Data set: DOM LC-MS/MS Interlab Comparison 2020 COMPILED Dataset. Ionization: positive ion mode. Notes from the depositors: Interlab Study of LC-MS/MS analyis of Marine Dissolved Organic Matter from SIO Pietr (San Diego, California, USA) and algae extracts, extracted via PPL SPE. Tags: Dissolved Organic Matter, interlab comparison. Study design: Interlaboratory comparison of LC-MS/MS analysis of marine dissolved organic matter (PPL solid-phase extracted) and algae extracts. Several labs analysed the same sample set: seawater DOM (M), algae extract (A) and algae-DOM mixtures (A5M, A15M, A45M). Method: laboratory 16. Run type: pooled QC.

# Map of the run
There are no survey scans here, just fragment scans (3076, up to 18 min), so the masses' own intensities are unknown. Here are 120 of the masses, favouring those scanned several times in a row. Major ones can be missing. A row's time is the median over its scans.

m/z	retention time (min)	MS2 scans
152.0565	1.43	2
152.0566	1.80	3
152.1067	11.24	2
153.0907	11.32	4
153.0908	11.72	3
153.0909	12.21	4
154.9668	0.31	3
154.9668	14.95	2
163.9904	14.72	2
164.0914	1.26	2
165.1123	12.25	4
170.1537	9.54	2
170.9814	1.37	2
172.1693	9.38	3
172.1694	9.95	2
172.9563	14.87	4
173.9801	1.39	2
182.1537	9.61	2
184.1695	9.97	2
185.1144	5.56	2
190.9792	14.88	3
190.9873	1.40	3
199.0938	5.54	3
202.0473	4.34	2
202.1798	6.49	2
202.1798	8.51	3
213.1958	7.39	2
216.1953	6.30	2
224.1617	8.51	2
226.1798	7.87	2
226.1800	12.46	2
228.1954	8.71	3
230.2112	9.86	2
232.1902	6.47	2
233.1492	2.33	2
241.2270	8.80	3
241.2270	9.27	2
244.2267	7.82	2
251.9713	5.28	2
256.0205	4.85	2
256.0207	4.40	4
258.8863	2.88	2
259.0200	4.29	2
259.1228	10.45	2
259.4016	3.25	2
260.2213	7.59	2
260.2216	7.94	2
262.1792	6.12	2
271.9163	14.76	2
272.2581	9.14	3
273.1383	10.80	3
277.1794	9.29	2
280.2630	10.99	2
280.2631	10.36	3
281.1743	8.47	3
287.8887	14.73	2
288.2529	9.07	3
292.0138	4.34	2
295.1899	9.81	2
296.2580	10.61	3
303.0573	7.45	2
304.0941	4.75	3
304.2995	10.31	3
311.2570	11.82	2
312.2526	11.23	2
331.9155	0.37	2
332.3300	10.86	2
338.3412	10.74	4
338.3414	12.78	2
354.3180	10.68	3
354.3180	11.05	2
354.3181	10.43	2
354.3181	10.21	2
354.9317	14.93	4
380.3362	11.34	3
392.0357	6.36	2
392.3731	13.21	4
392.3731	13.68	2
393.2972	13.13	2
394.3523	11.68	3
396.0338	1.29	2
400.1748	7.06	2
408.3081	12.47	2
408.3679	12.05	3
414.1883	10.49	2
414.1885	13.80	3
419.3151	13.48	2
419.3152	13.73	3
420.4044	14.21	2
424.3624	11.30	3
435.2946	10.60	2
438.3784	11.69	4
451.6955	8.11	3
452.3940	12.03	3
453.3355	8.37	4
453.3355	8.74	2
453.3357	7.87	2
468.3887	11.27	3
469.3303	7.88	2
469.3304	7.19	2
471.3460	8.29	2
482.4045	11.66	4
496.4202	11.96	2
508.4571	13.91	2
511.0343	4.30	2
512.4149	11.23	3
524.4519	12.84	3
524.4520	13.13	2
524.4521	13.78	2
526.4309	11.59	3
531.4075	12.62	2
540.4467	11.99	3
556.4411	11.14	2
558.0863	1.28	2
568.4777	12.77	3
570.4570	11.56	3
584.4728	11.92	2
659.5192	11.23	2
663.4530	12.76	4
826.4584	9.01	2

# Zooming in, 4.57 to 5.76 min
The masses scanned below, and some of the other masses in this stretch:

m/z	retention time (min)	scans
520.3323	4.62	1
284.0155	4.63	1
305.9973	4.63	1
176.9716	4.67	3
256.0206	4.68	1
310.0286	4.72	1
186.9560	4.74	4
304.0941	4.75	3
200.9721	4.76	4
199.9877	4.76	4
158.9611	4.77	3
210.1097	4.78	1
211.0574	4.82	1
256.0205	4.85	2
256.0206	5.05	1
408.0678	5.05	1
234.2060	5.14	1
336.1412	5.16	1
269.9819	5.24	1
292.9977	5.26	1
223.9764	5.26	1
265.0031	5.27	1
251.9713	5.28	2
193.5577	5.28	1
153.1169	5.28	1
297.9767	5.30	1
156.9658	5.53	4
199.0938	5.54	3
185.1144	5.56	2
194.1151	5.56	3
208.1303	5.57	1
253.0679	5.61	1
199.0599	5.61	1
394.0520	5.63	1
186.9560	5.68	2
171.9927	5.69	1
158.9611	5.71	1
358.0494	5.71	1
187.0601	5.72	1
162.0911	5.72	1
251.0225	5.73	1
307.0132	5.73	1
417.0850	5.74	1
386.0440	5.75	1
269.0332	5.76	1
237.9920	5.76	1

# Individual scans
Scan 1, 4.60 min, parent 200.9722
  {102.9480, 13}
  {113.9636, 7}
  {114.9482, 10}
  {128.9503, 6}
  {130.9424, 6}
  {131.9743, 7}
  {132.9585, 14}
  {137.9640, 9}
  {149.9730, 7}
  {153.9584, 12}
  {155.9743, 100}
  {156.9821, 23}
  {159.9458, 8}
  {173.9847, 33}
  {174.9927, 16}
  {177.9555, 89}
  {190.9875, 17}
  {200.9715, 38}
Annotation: Likely inorganic or metal-containing ion.

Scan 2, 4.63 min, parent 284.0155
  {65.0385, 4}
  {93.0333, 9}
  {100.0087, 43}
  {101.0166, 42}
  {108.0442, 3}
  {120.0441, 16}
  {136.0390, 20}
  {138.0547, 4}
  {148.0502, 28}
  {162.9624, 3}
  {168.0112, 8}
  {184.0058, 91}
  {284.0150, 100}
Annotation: [M+H]+ of C10H9N3O3S2; a weak lead is N-[4-(1,3-thiazol-2-ylsulfamoyl)phenyl]formamide, O=CNc1ccc(S(=O)(=O)Nc2nccs2)cc1 or something close to it. Likely class: Benzene and substituted derivatives.
Candidates for C10H9N3O3S2 [M+H]+, with the chance of each: N-[4-(1,3-thiazol-2-ylsulfamoyl)phenyl]formamide, O=CNc1ccc(S(=O)(=O)Nc2nccs2)cc1: 44%; other: 56%

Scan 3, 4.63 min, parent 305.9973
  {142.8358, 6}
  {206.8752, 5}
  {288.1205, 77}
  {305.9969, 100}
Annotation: Comes out with scan 2, and together they fit one molecule, C10H9N3O3S2, as [M+H]+ there and [M+Na]+ here. That would make the ion C10H9N3NaO3S2+.

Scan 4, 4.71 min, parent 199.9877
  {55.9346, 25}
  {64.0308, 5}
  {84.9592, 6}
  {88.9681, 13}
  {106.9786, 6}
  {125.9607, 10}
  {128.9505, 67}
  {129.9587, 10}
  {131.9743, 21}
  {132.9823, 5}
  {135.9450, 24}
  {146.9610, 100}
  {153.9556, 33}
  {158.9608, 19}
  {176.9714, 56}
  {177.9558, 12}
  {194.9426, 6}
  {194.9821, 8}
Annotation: Likely inorganic or metal-containing ion.

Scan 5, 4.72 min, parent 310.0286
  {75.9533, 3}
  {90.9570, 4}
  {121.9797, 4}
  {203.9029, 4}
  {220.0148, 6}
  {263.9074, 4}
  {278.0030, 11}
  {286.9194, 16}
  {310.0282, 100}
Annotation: Likely inorganic or metal-containing ion.

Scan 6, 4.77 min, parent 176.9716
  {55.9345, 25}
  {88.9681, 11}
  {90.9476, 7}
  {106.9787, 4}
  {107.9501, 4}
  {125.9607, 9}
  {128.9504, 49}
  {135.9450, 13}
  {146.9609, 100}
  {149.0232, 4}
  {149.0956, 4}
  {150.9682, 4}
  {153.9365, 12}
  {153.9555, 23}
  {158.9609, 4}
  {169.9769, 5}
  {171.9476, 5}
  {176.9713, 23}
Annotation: Likely inorganic or metal-containing ion.

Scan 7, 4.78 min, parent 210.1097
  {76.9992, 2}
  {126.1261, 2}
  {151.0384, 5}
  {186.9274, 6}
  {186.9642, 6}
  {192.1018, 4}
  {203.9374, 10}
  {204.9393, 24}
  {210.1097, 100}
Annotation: Ion formula C9H17NNaO3+; adduct and structure open. This ion alone may not settle the call.

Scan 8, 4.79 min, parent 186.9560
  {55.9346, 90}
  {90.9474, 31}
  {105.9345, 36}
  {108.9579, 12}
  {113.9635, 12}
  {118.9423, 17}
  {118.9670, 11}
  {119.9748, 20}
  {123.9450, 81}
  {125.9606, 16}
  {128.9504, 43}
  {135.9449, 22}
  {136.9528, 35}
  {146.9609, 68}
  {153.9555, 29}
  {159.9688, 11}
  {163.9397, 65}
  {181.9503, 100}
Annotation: Likely inorganic or metal-containing ion.

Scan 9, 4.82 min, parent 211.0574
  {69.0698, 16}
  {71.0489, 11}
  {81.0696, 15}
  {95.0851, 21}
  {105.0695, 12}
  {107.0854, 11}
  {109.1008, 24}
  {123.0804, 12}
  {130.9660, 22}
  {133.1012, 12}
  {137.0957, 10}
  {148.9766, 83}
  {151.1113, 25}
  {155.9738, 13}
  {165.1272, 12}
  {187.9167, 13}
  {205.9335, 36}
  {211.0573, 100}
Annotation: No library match. Formula: undetermined.

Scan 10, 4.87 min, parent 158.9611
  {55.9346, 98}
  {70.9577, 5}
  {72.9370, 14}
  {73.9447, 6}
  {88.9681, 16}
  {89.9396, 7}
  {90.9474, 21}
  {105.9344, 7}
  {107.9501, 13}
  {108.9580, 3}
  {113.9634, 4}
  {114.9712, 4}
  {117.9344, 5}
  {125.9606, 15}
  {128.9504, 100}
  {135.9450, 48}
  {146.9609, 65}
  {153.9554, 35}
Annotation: Likely inorganic or metal-containing ion.

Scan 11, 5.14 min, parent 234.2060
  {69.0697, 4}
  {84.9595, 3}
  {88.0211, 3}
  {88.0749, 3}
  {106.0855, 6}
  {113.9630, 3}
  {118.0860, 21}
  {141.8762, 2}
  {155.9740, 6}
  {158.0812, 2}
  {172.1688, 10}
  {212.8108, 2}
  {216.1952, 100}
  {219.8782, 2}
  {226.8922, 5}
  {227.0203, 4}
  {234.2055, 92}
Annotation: C12H28NO3+; most likely C12H27NO3 as [M+H]+. No structure assigned. Likely class: Organonitrogen compounds.
Candidates for C12H27NO3 [M+H]+, with the chance of each: 1-[bis(2-hydroxyethyl)amino]octan-2-ol, CCCCCCC(O)CN(CCO)CCO: 7%; CCCCCC(O)CCN(CCO)CCO (in silico): 3%; other: 90%

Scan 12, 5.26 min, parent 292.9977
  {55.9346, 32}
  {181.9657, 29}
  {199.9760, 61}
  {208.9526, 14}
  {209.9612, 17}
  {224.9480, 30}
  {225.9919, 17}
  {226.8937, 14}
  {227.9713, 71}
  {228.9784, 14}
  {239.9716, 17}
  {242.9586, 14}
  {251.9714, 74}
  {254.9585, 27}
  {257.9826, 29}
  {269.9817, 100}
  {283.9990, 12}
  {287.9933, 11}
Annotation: Likely inorganic or metal-containing ion.

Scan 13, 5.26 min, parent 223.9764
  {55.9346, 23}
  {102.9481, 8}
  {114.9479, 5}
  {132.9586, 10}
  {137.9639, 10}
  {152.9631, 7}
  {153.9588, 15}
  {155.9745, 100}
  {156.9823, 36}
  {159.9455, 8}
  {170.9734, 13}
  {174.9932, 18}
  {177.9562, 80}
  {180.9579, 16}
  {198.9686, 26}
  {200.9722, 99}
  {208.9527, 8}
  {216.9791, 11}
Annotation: Likely inorganic or metal-containing ion.

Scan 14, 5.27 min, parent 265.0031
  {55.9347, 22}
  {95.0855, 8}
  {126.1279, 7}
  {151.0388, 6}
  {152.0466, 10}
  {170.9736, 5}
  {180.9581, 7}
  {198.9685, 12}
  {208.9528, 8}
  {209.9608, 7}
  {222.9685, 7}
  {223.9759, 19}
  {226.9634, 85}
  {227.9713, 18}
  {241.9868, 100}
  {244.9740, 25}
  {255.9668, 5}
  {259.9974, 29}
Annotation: Likely inorganic or metal-containing ion.

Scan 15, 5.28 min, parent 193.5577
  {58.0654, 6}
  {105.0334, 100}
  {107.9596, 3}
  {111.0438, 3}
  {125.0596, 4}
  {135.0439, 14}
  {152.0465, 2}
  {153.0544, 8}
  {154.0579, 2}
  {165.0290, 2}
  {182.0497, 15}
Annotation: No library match. Formula: undetermined.

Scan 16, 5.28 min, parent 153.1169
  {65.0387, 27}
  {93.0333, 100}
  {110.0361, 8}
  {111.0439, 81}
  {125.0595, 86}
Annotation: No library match. Formula: undetermined.

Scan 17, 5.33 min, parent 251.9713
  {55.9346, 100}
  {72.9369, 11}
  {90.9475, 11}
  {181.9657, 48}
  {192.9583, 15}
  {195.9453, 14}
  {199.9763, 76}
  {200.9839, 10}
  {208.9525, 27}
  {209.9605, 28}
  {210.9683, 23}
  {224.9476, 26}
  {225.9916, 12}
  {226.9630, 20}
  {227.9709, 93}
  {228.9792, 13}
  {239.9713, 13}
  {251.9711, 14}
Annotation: Likely inorganic or metal-containing ion.

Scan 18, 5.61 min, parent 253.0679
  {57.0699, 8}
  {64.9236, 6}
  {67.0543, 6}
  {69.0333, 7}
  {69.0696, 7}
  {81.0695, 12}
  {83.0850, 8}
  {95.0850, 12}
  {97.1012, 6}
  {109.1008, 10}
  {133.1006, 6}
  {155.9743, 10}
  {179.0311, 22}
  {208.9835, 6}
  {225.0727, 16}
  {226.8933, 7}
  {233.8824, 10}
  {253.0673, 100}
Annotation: Tentative composition C10H14NaO6+.

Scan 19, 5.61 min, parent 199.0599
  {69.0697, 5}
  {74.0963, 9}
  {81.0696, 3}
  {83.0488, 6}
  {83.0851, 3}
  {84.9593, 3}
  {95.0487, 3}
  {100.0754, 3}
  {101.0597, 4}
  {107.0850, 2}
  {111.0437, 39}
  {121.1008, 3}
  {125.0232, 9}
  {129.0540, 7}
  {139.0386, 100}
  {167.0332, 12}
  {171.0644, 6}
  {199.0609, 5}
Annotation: C9H11O5+; most likely C9H10O5 as [M+H]+. No structure assigned.

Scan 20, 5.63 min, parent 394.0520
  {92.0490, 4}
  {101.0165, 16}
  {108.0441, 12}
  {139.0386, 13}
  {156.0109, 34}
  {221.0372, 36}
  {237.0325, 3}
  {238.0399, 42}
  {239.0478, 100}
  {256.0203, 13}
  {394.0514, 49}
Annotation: Best formula C16H15N3O5S2 as [M+H]+; not identified further.

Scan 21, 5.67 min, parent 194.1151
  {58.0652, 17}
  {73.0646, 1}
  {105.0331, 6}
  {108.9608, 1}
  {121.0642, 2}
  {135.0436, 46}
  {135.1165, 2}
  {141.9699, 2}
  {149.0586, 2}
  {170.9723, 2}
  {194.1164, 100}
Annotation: C11H16NO2+; most likely C11H15NO2 as [M+H]+. No structure assigned.
Candidates for C11H15NO2 [M+H]+, with the chance of each: Butyl 4-aminobenzoate, CCCCOC(=O)c1ccc(N)cc1: 26%; other: 74%

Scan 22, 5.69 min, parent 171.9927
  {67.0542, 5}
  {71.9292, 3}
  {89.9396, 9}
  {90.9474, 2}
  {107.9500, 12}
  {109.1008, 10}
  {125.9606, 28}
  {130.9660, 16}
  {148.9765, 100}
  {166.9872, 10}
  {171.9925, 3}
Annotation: Likely inorganic or metal-containing ion.

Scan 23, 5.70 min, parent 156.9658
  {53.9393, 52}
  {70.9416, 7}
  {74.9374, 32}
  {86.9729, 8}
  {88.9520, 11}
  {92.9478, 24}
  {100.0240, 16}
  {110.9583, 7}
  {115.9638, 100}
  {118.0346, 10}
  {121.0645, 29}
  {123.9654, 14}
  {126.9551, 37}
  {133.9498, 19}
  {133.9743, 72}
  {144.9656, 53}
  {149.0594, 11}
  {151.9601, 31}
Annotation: Likely inorganic or metal-containing ion.

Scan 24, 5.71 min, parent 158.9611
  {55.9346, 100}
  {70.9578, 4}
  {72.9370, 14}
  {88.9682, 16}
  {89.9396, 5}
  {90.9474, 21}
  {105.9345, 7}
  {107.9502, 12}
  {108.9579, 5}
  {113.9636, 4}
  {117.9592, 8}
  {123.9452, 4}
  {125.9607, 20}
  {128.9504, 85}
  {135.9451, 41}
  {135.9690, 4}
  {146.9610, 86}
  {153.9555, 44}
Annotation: Likely inorganic or metal-containing ion.

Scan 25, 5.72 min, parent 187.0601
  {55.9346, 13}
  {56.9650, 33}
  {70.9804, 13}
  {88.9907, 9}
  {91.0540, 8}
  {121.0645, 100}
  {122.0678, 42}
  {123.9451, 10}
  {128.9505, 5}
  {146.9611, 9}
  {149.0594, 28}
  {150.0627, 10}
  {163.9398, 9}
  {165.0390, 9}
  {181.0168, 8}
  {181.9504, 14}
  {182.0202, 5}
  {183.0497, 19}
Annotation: Tentative composition C8H11O5+. May be an in-source fragment. Some main peaks are unassigned, so the spectrum may be mixed.

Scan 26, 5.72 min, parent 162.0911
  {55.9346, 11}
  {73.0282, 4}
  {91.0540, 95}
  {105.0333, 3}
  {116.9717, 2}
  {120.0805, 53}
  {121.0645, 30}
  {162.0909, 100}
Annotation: Ion formula C10H12NO+; adduct and structure open.

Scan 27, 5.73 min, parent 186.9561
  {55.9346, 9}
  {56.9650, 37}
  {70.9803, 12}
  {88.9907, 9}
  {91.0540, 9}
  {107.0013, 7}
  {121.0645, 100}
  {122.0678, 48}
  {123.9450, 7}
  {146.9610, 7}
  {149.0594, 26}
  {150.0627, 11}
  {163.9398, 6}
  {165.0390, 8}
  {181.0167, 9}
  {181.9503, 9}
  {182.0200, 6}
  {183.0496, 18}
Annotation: Likely inorganic or metal-containing ion. A better scan would help confirm this.

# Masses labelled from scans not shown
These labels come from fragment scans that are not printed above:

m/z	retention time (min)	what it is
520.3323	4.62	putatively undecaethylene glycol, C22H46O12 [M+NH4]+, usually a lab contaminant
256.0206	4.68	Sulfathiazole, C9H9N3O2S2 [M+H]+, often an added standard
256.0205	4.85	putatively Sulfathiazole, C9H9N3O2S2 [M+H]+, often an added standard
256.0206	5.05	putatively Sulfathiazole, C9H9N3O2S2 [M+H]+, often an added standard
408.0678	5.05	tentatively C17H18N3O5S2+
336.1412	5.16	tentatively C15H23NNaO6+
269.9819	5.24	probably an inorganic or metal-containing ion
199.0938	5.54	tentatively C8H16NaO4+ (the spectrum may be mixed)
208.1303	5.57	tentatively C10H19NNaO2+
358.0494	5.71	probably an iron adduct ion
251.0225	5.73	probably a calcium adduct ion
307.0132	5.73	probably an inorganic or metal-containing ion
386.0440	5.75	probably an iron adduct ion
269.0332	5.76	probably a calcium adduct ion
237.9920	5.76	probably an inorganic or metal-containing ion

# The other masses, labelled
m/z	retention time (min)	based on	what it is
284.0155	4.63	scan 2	tentatively N-[4-(1,3-thiazol-2-ylsulfamoyl)phenyl]formamide or an isomer, C10H9N3O3S2 [M+H]+
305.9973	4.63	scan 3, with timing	probably [M+Na]+ of the molecule that gives 284.0155 (C10H9N3O3S2)
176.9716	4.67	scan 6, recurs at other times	probably an inorganic or metal-containing ion (perhaps background, or a peak's tail)
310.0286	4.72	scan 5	probably an inorganic or metal-containing ion
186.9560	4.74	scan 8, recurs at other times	probably an inorganic or metal-containing ion (perhaps background, or a peak's tail)
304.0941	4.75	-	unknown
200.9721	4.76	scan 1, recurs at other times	probably an inorganic or metal-containing ion (perhaps background, or a peak's tail)
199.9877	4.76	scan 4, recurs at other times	probably an inorganic or metal-containing ion (perhaps background, or a peak's tail)
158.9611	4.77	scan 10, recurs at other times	probably an inorganic or metal-containing ion (perhaps background, or a peak's tail)
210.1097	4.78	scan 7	probably C9H17NNaO3+
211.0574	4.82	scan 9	unknown
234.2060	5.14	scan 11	probably C12H27NO3 [M+H]+
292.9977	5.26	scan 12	probably an inorganic or metal-containing ion
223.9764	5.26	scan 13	probably an inorganic or metal-containing ion
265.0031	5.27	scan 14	probably an inorganic or metal-containing ion
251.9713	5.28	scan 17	probably an inorganic or metal-containing ion
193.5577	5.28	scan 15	unknown
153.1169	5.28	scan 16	unknown
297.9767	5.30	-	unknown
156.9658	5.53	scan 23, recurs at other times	probably an inorganic or metal-containing ion (perhaps background, or a peak's tail)
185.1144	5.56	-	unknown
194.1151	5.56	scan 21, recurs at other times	probably C11H15NO2 [M+H]+ (perhaps background, or a peak's tail)
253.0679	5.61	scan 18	tentatively C10H14NaO6+
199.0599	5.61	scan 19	probably C9H10O5 [M+H]+
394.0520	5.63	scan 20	probably C16H15N3O5S2 [M+H]+
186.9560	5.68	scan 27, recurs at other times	probably an inorganic or metal-containing ion (perhaps background, or a peak's tail)
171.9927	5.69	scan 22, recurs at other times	probably an inorganic or metal-containing ion (perhaps background, or a peak's tail)
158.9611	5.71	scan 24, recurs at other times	probably an inorganic or metal-containing ion (perhaps background, or a peak's tail)
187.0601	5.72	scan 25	tentatively C8H11O5+ (the spectrum may be mixed)
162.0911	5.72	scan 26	C10H12NO+
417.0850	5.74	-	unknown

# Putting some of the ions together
- At 4.63 min, 2 masses probably come from one molecule, tentatively N-[4-(1,3-thiazol-2-ylsulfamoyl)phenyl]formamide or an isomer (C10H9N3O3S2): 284.0155 [M+H]+ and 305.9973 [M+Na]+.